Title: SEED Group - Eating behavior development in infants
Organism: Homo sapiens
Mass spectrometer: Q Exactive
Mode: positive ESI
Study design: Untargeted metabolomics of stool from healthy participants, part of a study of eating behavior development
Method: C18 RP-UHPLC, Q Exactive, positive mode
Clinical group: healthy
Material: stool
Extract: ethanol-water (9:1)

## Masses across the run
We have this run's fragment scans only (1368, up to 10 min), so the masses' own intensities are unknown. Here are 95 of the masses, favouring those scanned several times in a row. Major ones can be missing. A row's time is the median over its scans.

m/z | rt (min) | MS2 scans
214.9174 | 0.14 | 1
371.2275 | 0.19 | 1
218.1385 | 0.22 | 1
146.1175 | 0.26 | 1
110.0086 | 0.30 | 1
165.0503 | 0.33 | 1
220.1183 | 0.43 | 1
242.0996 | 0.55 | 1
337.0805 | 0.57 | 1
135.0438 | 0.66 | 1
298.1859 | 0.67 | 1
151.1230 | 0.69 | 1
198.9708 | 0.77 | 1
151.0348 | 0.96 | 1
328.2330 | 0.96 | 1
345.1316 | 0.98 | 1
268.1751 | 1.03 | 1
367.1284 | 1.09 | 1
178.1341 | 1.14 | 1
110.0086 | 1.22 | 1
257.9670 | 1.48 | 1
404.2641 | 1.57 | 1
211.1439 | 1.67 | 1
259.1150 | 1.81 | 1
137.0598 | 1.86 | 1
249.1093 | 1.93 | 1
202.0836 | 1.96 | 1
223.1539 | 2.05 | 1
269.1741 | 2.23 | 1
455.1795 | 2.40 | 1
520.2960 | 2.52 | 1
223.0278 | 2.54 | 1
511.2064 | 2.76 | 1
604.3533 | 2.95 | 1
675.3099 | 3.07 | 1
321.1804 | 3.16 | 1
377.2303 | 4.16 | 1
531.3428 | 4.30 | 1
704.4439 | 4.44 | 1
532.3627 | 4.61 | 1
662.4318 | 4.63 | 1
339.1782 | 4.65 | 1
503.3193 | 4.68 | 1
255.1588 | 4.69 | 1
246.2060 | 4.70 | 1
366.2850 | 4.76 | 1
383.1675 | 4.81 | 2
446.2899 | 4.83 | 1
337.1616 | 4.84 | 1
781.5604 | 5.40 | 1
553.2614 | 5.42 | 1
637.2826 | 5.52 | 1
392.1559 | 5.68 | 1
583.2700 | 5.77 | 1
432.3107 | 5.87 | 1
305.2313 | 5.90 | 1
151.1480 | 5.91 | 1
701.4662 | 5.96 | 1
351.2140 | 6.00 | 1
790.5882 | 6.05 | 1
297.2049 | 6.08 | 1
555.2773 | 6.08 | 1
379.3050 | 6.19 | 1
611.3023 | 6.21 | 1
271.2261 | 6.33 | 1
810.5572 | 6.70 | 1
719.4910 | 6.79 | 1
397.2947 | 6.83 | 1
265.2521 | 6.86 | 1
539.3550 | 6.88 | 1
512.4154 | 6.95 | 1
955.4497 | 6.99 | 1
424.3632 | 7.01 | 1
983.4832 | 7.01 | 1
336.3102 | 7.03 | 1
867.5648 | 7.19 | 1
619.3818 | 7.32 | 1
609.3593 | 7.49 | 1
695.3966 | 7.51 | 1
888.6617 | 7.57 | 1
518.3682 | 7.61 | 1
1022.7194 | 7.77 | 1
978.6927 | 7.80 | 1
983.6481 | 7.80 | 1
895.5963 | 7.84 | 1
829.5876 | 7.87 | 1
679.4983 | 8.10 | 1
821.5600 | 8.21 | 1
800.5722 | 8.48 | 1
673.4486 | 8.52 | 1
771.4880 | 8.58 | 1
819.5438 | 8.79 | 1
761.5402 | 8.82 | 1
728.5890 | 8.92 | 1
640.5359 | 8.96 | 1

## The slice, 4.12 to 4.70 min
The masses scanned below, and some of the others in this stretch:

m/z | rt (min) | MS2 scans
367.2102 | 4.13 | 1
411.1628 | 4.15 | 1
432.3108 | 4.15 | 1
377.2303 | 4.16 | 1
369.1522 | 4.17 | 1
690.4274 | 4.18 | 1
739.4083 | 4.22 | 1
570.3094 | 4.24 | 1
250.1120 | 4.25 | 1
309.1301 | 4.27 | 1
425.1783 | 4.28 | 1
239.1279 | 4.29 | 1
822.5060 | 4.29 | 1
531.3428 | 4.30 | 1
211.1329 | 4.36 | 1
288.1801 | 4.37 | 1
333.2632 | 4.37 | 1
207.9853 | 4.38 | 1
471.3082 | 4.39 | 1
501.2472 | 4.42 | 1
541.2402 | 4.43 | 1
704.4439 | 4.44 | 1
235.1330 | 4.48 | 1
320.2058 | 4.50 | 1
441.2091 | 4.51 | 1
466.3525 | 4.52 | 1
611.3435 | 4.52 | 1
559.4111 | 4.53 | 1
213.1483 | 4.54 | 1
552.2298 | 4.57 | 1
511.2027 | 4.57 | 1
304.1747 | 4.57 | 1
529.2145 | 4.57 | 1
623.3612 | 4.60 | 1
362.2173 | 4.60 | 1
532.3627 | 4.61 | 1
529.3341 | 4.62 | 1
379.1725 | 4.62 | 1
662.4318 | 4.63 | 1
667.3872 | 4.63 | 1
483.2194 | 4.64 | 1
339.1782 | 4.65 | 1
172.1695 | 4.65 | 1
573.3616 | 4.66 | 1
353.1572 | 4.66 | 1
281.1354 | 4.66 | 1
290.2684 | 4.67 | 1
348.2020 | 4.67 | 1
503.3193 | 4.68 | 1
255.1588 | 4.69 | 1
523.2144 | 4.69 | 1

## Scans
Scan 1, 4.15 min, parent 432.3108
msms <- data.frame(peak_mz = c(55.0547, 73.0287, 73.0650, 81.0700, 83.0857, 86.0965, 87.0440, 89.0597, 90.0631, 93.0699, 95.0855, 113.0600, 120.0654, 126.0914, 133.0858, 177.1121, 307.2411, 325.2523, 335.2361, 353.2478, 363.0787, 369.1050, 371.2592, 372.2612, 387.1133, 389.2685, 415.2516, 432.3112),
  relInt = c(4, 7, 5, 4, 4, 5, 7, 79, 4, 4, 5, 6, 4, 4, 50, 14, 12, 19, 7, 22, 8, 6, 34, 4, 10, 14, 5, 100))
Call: Ion formula C26H42NO4+; adduct and structure open. (p = 0.90).
Peak formulas, by exact mass:
- 55.0547: C4H7+
- 73.0287: C3H5O2+
- 73.0650: C4H9O+
- 81.0700: C6H9+
- 83.0857: C6H11+
- 86.0965: C5H12N+
- 87.0440: C4H7O2+
- 93.0699: C7H9+
- 95.0855: C7H11+
- 113.0600: C6H9O2+
- 120.0654: C4H10NO3+
- 126.0914: C7H12NO+
- 307.2411: C23H31+
- 325.2523: C23H33O+
- 335.2361: C24H31O+
- 353.2478: C24H33O2+
- 371.2592: C24H35O3+
- 389.2685: C24H37O4+
- 432.3112: C26H42NO4+ precursor

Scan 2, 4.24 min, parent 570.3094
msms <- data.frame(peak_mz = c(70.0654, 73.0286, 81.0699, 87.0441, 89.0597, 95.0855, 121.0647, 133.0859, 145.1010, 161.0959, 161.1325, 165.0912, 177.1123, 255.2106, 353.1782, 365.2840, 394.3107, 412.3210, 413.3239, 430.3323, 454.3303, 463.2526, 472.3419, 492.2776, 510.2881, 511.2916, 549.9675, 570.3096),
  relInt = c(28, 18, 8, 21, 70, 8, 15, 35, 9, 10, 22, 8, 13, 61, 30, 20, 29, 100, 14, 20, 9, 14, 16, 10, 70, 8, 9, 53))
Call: Ion C29H48NO8S+, likely [M+H]+ of C29H47NO8S; structure open. (p = 0.91). Class: Steroids and steroid derivatives.
Peak formulas, by exact mass:
- 70.0654: C4H8N+
- 73.0286: C3H5O2+
- 81.0699: C6H9+
- 87.0441: C4H7O2+
- 95.0855: C7H11+
- 121.0647: C8H9O+
- 145.1010: C11H13+
- 161.0959: C11H13O+
- 161.1325: C12H17+
- 165.0912: C10H13O2+
- 255.2106: C19H27+
- 353.1782: C19H29O4S+
- 365.2840: C26H37O+
- 394.3107: C27H40NO+
- 412.3210: C27H42NO2+
- 430.3323: C27H44NO3+
- 463.2526: C26H39O5S+
- 472.3419: C29H46NO4+
- 492.2776: C27H42NO5S+
- 510.2881: C27H44NO6S+
- 570.3096: C29H48NO8S+ precursor

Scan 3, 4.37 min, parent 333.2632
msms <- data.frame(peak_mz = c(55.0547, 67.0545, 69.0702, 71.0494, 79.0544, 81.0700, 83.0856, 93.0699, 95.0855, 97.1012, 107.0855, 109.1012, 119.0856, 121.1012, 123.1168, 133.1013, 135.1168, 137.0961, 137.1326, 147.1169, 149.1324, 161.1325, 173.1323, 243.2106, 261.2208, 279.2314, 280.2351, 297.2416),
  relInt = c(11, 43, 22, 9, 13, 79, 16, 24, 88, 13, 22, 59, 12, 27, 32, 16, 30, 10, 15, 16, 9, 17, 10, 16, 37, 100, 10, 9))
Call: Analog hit: 13,14-dihydro Prostaglandin F1-alpha | CCCCCC(O)CCC1C(O)CC(O)C1CCCCCCC(=O)O | [M+H]+ | delta -26.0157 | -C2H2. 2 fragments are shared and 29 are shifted. So [M+H]+ of C18H36O5. Likely change: C2H2 fewer. The link is tentative.
Peak formulas, by exact mass:
- 55.0547: C4H7+
- 67.0545: C5H7+
- 69.0702: C5H9+
- 79.0544: C6H7+
- 81.0700: C6H9+
- 83.0856: C6H11+
- 93.0699: C7H9+
- 95.0855: C7H11+
- 97.1012: C7H13+
- 107.0855: C8H11+
- 109.1012: C8H13+
- 119.0856: C9H11+
- 121.1012: C9H13+
- 123.1168: C9H15+
- 135.1168: C10H15+
- 137.1326: C10H17+
- 147.1169: C11H15+
- 149.1324: C11H17+
- 161.1325: C12H17+
- 173.1323: C13H17+
- 243.2106: C18H27+
- 261.2208: C18H29O+
- 279.2314: C18H31O2+
- 297.2416: C18H33O3+

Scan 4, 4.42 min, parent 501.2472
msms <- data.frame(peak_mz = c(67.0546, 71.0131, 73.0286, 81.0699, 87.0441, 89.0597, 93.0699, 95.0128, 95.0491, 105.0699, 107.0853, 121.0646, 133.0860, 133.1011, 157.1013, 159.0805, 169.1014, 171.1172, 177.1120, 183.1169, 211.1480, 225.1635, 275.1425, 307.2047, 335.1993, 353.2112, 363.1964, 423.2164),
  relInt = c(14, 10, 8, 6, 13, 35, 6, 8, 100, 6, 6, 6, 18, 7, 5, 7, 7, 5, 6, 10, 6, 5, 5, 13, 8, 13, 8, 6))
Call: Ion C28H37O8+, likely [M+H]+ of C28H36O8; structure open. (p = 0.89).
Peak formulas, by exact mass:
- 67.0546: C5H7+
- 71.0131: C3H3O2+
- 73.0286: C3H5O2+
- 81.0699: C6H9+
- 87.0441: C4H7O2+
- 93.0699: C7H9+
- 95.0128: C5H3O2+
- 95.0491: C6H7O+
- 105.0699: C8H9+
- 107.0853: C8H11+
- 121.0646: C8H9O+
- 157.1013: C12H13+
- 159.0805: C11H11O+
- 169.1014: C13H13+
- 171.1172: C13H15+
- 183.1169: C14H15+
- 211.1480: C16H19+
- 225.1635: C17H21+
- 275.1425: C20H19O+
- 307.2047: C22H27O+
- 335.1993: C23H27O2+
- 353.2112: C23H29O3+
- 363.1964: C24H27O3+
- 423.2164: C26H31O5+

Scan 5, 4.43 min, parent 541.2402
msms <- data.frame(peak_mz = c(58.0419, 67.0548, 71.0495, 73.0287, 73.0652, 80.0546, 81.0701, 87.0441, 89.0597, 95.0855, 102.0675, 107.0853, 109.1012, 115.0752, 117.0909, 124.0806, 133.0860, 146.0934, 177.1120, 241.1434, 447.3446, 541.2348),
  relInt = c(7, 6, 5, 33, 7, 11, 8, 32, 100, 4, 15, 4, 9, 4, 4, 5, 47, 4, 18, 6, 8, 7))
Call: Ion C28H38NaO9+, likely [M+Na]+ of C28H38O9; structure open. A better scan would help confirm this. (p = 0.91).
Peak formulas, by exact mass:
- 67.0548: C5H7+
- 71.0495: C4H7O+
- 73.0287: C3H5O2+
- 73.0652: C4H9O+
- 81.0701: C6H9+
- 87.0441: C4H7O2+
- 89.0597: C4H9O2+
- 95.0855: C7H11+
- 107.0853: C8H11+
- 109.1012: C8H13+
- 115.0752: C6H11O2+
- 117.0909: C6H13O2+
- 177.1120: C8H17O4+
- 241.1434: C13H21O4+
- 541.2348: C28H38NaO9+ precursor

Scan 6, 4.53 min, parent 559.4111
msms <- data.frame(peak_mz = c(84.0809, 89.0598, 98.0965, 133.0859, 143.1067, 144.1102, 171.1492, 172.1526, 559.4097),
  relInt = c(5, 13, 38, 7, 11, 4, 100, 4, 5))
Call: By mass alone: 171.1492 C9H19N2O+, 143.1067 C8H15O2+, 98.0965 C6H12N+, 89.0598 C4H9O2+. Tentative formulas, best first: C33H55N2O5+, score 0.36.

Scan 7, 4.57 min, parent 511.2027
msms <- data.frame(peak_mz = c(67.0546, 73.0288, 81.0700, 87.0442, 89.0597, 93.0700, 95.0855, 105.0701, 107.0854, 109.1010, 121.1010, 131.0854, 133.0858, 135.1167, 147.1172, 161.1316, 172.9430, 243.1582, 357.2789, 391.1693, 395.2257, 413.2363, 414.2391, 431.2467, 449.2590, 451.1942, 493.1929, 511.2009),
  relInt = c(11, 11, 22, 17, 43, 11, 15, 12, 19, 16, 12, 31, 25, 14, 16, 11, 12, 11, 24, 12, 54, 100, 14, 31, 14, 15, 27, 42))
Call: Mass differences fit H2O to 493.1929, SO3 to 431.2467. By mass alone: 147.1172 C11H15+, 135.1167 C10H15+, 131.0854 C10H11+, 121.1010 C9H13+, 109.1010 C8H13+, 107.0854 C8H11+, 105.0701 C8H9+, 95.0855 C7H11+, 93.0700 C7H9+, 89.0597 C4H9O2+, 87.0442 C4H7O2+, 81.0700 C6H9+, 73.0288 C3H5O2+, 67.0546 C5H7+. Possible markers: 89.0597 (polyethylene glycol unit).

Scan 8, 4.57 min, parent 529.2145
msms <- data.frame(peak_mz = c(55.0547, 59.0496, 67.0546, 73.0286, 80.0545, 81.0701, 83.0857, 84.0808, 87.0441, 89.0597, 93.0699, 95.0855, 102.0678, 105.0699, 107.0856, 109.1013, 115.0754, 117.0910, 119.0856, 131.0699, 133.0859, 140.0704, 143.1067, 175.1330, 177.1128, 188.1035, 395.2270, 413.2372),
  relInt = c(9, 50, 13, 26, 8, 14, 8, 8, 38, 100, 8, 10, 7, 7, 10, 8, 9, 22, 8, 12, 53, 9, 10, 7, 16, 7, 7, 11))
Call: Tentative formulas, best first: C21H37O15+, score 0.66; C20H38N2O12P+, score 0.13. The first would be C21H36O15 as [M+H]+. Under C21H37O15+: fragment formulas: 413.2372 C18H37O10+, 395.2270 C18H35O9+, 177.1128 C8H17O4+, 175.1330 C9H19O3+, 143.1067 C8H15O2+, 131.0699 C6H11O3+, 119.0856 C9H11+, 117.0910 C6H13O2+, 115.0754 C6H11O2+, 109.1013 C8H13+, 107.0856 C8H11+, 105.0699 C8H9+, 95.0855 C7H11+, 93.0699 C7H9+, 89.0597 C4H9O2+, 87.0441 C4H7O2+, 83.0857 C6H11+, 81.0701 C6H9+, 73.0286 C3H5O2+, 67.0546 C5H7+, 59.0496 C3H7O+, 55.0547 C4H7+.

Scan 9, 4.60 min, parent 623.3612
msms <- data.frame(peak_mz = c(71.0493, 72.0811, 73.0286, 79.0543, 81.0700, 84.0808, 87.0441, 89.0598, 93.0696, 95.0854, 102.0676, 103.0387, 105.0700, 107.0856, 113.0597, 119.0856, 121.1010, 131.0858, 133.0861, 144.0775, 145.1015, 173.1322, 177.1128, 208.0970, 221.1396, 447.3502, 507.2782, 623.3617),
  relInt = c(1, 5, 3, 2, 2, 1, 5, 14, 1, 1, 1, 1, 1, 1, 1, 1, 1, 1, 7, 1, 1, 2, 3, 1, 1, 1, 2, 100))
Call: Ion C28H56NaO13+, likely [M+Na]+ of C28H56O13; structure open. Another ion of the same compound would help confirm this. (p = 0.71).
Peak formulas, by exact mass:
- 71.0493: C4H7O+
- 73.0286: C3H5O2+
- 79.0543: C6H7+
- 81.0700: C6H9+
- 87.0441: C4H7O2+
- 89.0598: C4H9O2+
- 93.0696: C7H9+
- 95.0854: C7H11+
- 103.0387: C4H7O3+
- 105.0700: C8H9+
- 107.0856: C8H11+
- 113.0597: C6H9O2+
- 119.0856: C9H11+
- 121.1010: C9H13+
- 131.0858: C10H11+
- 145.1015: C11H13+
- 173.1322: C13H17+
- 177.1128: C8H17O4+
- 507.2782: C22H44NaO11+
- 623.3617: C28H56NaO13+ precursor

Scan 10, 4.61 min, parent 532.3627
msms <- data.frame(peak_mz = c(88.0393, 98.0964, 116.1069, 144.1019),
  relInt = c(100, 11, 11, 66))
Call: Tentative formulas, best first: C31H50NO6+, score 0.90. Under C31H50NO6+: assigned product ions: 144.1019 C7H14NO2+, 116.1069 C6H14NO+, 98.0964 C6H12N+, 88.0393 C3H6NO2+.

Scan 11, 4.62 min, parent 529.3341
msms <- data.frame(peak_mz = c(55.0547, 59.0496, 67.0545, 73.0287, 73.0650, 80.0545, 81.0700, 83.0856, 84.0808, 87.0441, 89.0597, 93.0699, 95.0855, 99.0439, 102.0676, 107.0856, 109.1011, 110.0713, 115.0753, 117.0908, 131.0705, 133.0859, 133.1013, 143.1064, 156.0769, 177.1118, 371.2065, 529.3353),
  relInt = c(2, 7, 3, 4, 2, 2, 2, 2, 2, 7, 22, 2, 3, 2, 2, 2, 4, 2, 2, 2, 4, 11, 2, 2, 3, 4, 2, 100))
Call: By mass alone: 131.0705 C6H11O3+, 115.0753 C6H11O2+, 109.1011 C8H13+, 107.0856 C8H11+, 95.0855 C7H11+, 93.0699 C7H9+, 89.0597 C4H9O2+, 87.0441 C4H7O2+, 84.0808 C5H10N+, 83.0856 C6H11+, 81.0700 C6H9+, 73.0650 C4H9O+, 73.0287 C3H5O2+, 67.0545 C5H7+, 59.0496 C3H7O+, 55.0547 C4H7+. Possible markers: 89.0597 (polyethylene glycol unit). Tentative formulas, best first: C28H49O9+, score 0.13; C26H50NaO9+, score 0.13.

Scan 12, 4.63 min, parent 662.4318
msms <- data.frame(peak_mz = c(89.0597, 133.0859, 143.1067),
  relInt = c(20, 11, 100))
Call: Likely CCCCCC(=O)OCCOCCOCCOCCOCCOCCOCCOCCOCCOCCOCCOCCO (C30H60O14, [M+NH4]+). (p = 0.74).
Peak formulas, by exact mass:
- 89.0597: C4H9O2+ from *CCOCCO
- 143.1067: C8H15O2+ from *CCOC(=O)CCCCC
Ranked candidates for C30H60O14 [M+NH4]+:
- CCCCCC(=O)OCCOCCOCCOCCOCCOCCOCCOCCOCCOCCOCCOCCO: 0.74
- none of these: 0.26

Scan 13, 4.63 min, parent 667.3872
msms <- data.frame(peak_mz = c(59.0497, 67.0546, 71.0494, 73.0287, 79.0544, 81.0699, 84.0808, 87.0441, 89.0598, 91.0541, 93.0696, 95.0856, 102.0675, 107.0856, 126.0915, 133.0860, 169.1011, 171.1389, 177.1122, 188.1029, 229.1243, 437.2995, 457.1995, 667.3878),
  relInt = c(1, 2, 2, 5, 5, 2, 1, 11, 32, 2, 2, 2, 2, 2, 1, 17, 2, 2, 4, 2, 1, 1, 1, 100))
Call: Comes out with scan 12, and together they fit one molecule, C30H60O14, as [M+NH4]+ there and [M+Na]+ here. [M+Na]+ of C30H60O14; best candidate, uncertain: CCCCCC(=O)OCCOCCOCCOCCOCCOCCOCCOCCOCCOCCOCCOCCO. Another ion of the same compound would help confirm this. (p = 0.56).
Peak formulas, by exact mass:
- 59.0497: C3H7O+
- 67.0546: C5H7+
- 71.0494: C4H7O+
- 73.0287: C3H5O2+
- 79.0544: C6H7+
- 81.0699: C6H9+
- 87.0441: C4H7O2+
- 89.0598: C4H9O2+
- 91.0541: C7H7+
- 93.0696: C7H9+
- 95.0856: C7H11+
- 107.0856: C8H11+
- 169.1011: C13H13+
- 171.1389: C10H19O2+
- 177.1122: C8H17O4+
- 667.3878: C30H60NaO14+ precursor

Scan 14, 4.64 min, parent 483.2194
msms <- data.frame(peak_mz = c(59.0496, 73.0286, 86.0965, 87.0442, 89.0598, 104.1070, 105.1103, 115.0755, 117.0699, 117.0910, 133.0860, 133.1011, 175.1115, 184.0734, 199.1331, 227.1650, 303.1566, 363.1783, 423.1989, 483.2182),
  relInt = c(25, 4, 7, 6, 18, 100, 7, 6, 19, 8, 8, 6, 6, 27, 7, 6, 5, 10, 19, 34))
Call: Ion formula probably C22H36NaO10+. A better scan would help confirm this. (p = 0.74).
Peak formulas, by exact mass:
- 59.0496: C3H7O+
- 73.0286: C3H5O2+
- 87.0442: C4H7O2+
- 89.0598: C4H9O2+
- 115.0755: C6H11O2+
- 117.0699: C9H9+
- 117.0910: C6H13O2+
- 175.1115: C12H15O+
- 199.1331: C11H19O3+
- 227.1650: C13H23O3+
- 303.1566: C16H24NaO4+
- 423.1989: C20H32NaO8+
- 483.2182: C22H36NaO10+ precursor

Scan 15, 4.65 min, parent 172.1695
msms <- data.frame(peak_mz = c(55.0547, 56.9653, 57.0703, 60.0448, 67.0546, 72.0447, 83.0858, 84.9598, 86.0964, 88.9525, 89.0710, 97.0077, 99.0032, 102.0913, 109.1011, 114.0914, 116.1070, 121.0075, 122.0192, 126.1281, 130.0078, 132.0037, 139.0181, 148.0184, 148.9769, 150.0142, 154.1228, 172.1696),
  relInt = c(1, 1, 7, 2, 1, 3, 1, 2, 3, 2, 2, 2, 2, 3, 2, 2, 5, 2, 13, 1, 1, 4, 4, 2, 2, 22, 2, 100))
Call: Ion C10H22NO+, likely [M+H]+ of C10H21NO; structure open.

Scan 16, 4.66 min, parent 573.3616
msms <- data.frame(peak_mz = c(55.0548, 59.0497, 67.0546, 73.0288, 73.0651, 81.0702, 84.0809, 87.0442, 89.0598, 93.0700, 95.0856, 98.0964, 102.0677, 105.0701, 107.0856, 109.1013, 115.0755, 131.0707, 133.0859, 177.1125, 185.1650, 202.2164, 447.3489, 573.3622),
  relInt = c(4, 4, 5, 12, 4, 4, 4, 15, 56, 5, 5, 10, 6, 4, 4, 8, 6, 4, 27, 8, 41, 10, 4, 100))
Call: Ion formula probably C30H53O10+. The call may need more than this one scan. (p = 0.59).
Peak formulas, by exact mass:
- 55.0548: C4H7+
- 59.0497: C3H7O+
- 67.0546: C5H7+
- 73.0288: C3H5O2+
- 73.0651: C4H9O+
- 81.0702: C6H9+
- 87.0442: C4H7O2+
- 89.0598: C4H9O2+
- 93.0700: C7H9+
- 95.0856: C7H11+
- 105.0701: C8H9+
- 107.0856: C8H11+
- 109.1013: C8H13+
- 115.0755: C6H11O2+
- 131.0707: C6H11O3+
- 177.1125: C8H17O4+
- 447.3489: C28H47O4+
- 573.3622: C30H53O10+ precursor

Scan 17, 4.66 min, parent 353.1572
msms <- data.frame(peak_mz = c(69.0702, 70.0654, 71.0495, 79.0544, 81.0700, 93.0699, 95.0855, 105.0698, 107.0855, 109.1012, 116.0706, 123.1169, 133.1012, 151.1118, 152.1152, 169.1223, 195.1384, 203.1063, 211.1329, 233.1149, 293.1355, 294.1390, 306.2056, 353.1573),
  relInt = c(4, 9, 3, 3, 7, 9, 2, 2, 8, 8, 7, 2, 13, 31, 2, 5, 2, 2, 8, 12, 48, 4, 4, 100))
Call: Mass differences fit C2H4O2 to 293.1355. By mass alone: 151.1118 C10H15O+, 116.0706 C5H10NO2+, 109.1012 C8H13+, 107.0855 C8H11+, 95.0855 C7H11+, 93.0699 C7H9+, 81.0700 C6H9+, 79.0544 C6H7+, 71.0495 C4H7O+, 70.0654 C4H8N+, 69.0702 C5H9+. Possible markers: 70.0654 (proline immonium).

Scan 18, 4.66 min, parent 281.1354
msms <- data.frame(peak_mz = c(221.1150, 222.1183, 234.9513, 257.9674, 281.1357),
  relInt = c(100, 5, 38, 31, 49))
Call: Likely metal adduct ion. (p = 0.56)

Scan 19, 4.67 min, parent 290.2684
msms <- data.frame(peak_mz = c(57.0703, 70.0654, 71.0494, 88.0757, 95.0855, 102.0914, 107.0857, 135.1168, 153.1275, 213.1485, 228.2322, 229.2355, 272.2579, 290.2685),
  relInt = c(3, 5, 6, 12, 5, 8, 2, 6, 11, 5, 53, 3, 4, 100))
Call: Likely 2-[decyl-[2-(2-hydroxyethoxy)ethyl]amino]ethanol, CCCCCCCCCCN(CCO)CCOCCO or a close isomer (C16H35NO3, [M+H]+). (p = 0.73).
Peak formulas, by exact mass:
- 57.0703: C4H9+
- 70.0654: C4H8N+
- 71.0494: C4H7O+
- 88.0757: C4H10NO+
- 95.0855: C7H11+
- 102.0914: C5H12NO+
- 107.0857: C8H11+
- 135.1168: C10H15+
- 153.1275: C10H17O+
- 228.2322: C14H30NO+
- 272.2579: C16H34NO2+
- 290.2685: C16H36NO3+ precursor

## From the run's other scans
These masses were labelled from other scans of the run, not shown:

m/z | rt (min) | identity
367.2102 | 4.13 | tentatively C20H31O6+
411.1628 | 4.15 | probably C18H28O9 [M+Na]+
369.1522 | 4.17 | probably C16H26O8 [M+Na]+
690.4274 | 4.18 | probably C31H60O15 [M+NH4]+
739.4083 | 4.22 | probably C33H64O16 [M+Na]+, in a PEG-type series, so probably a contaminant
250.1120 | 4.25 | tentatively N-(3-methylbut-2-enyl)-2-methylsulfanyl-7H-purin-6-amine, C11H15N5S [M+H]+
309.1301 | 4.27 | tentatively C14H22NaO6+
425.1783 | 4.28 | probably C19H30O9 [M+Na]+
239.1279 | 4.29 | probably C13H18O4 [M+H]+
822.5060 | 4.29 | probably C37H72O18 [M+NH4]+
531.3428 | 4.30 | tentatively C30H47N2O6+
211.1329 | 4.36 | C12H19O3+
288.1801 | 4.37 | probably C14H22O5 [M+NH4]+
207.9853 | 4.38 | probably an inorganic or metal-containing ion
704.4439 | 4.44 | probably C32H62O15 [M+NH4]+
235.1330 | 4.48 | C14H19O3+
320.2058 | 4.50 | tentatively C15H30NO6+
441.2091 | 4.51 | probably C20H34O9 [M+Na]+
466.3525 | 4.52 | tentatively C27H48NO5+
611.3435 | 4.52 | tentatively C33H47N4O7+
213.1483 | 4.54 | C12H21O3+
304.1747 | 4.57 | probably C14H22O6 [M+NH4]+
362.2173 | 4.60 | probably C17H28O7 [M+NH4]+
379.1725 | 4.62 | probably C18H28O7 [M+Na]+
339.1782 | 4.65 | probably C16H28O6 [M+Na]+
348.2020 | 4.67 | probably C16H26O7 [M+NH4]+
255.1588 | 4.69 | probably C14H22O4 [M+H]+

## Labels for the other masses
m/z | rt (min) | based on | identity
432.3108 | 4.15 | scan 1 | C26H42NO4+
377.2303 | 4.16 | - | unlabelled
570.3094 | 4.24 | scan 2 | probably C29H47NO8S [M+H]+
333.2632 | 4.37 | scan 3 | probably C18H36O5 [M+H]+
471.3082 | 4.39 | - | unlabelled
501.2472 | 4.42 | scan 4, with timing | probably [M+H-H2O]+ of the molecule that gives 541.2402 (C28H38O9)
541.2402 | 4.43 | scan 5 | probably C28H38O9 [M+Na]+
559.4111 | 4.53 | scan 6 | unlabelled
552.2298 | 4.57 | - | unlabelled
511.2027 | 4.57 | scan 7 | unlabelled
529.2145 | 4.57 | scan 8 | unlabelled
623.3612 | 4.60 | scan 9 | probably C28H56O13 [M+Na]+
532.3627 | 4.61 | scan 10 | unlabelled
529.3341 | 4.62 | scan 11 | unlabelled
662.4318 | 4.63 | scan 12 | likely CCCCCC(=O)OCCOCCOCCOCCOCCOCCOCCOCCOCCOCCOCCOCCO, C30H60O14 [M+NH4]+, usually a lab contaminant
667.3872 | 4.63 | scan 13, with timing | probably [M+Na]+ of the molecule that gives 662.4318 (C30H60O14), usually a lab contaminant
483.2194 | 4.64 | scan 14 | tentatively C22H36NaO10+
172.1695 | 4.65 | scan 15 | probably C10H21NO [M+H]+
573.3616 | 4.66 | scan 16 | tentatively C30H53O10+
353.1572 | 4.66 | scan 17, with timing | probably [M+Na]+ of the molecule that gives 348.2020 (C16H26O7)
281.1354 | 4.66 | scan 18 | probably a metal adduct ion
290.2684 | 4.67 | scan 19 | likely 2-[decyl-[2-(2-hydroxyethoxy)ethyl]amino]ethanol or an isomer, C16H35NO3 [M+H]+, usually a lab contaminant
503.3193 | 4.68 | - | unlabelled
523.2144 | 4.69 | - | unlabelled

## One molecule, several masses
- At 4.43 min, 2 masses probably come from one molecule, C28H38O9: 541.2402 [M+Na]+ and 501.2472 [M+H-H2O]+.
- At 4.63 min, 2 masses probably come from one molecule, likely CCCCCC(=O)OCCOCCOCCOCCOCCOCCOCCOCCOCCOCCOCCOCCO (C30H60O14), usually a lab contaminant: 662.4318 [M+NH4]+ and 667.3872 [M+Na]+.
- At 4.67 min, 2 masses probably come from one molecule, C16H26O7: 348.2020 [M+NH4]+ and 353.1572 [M+Na]+.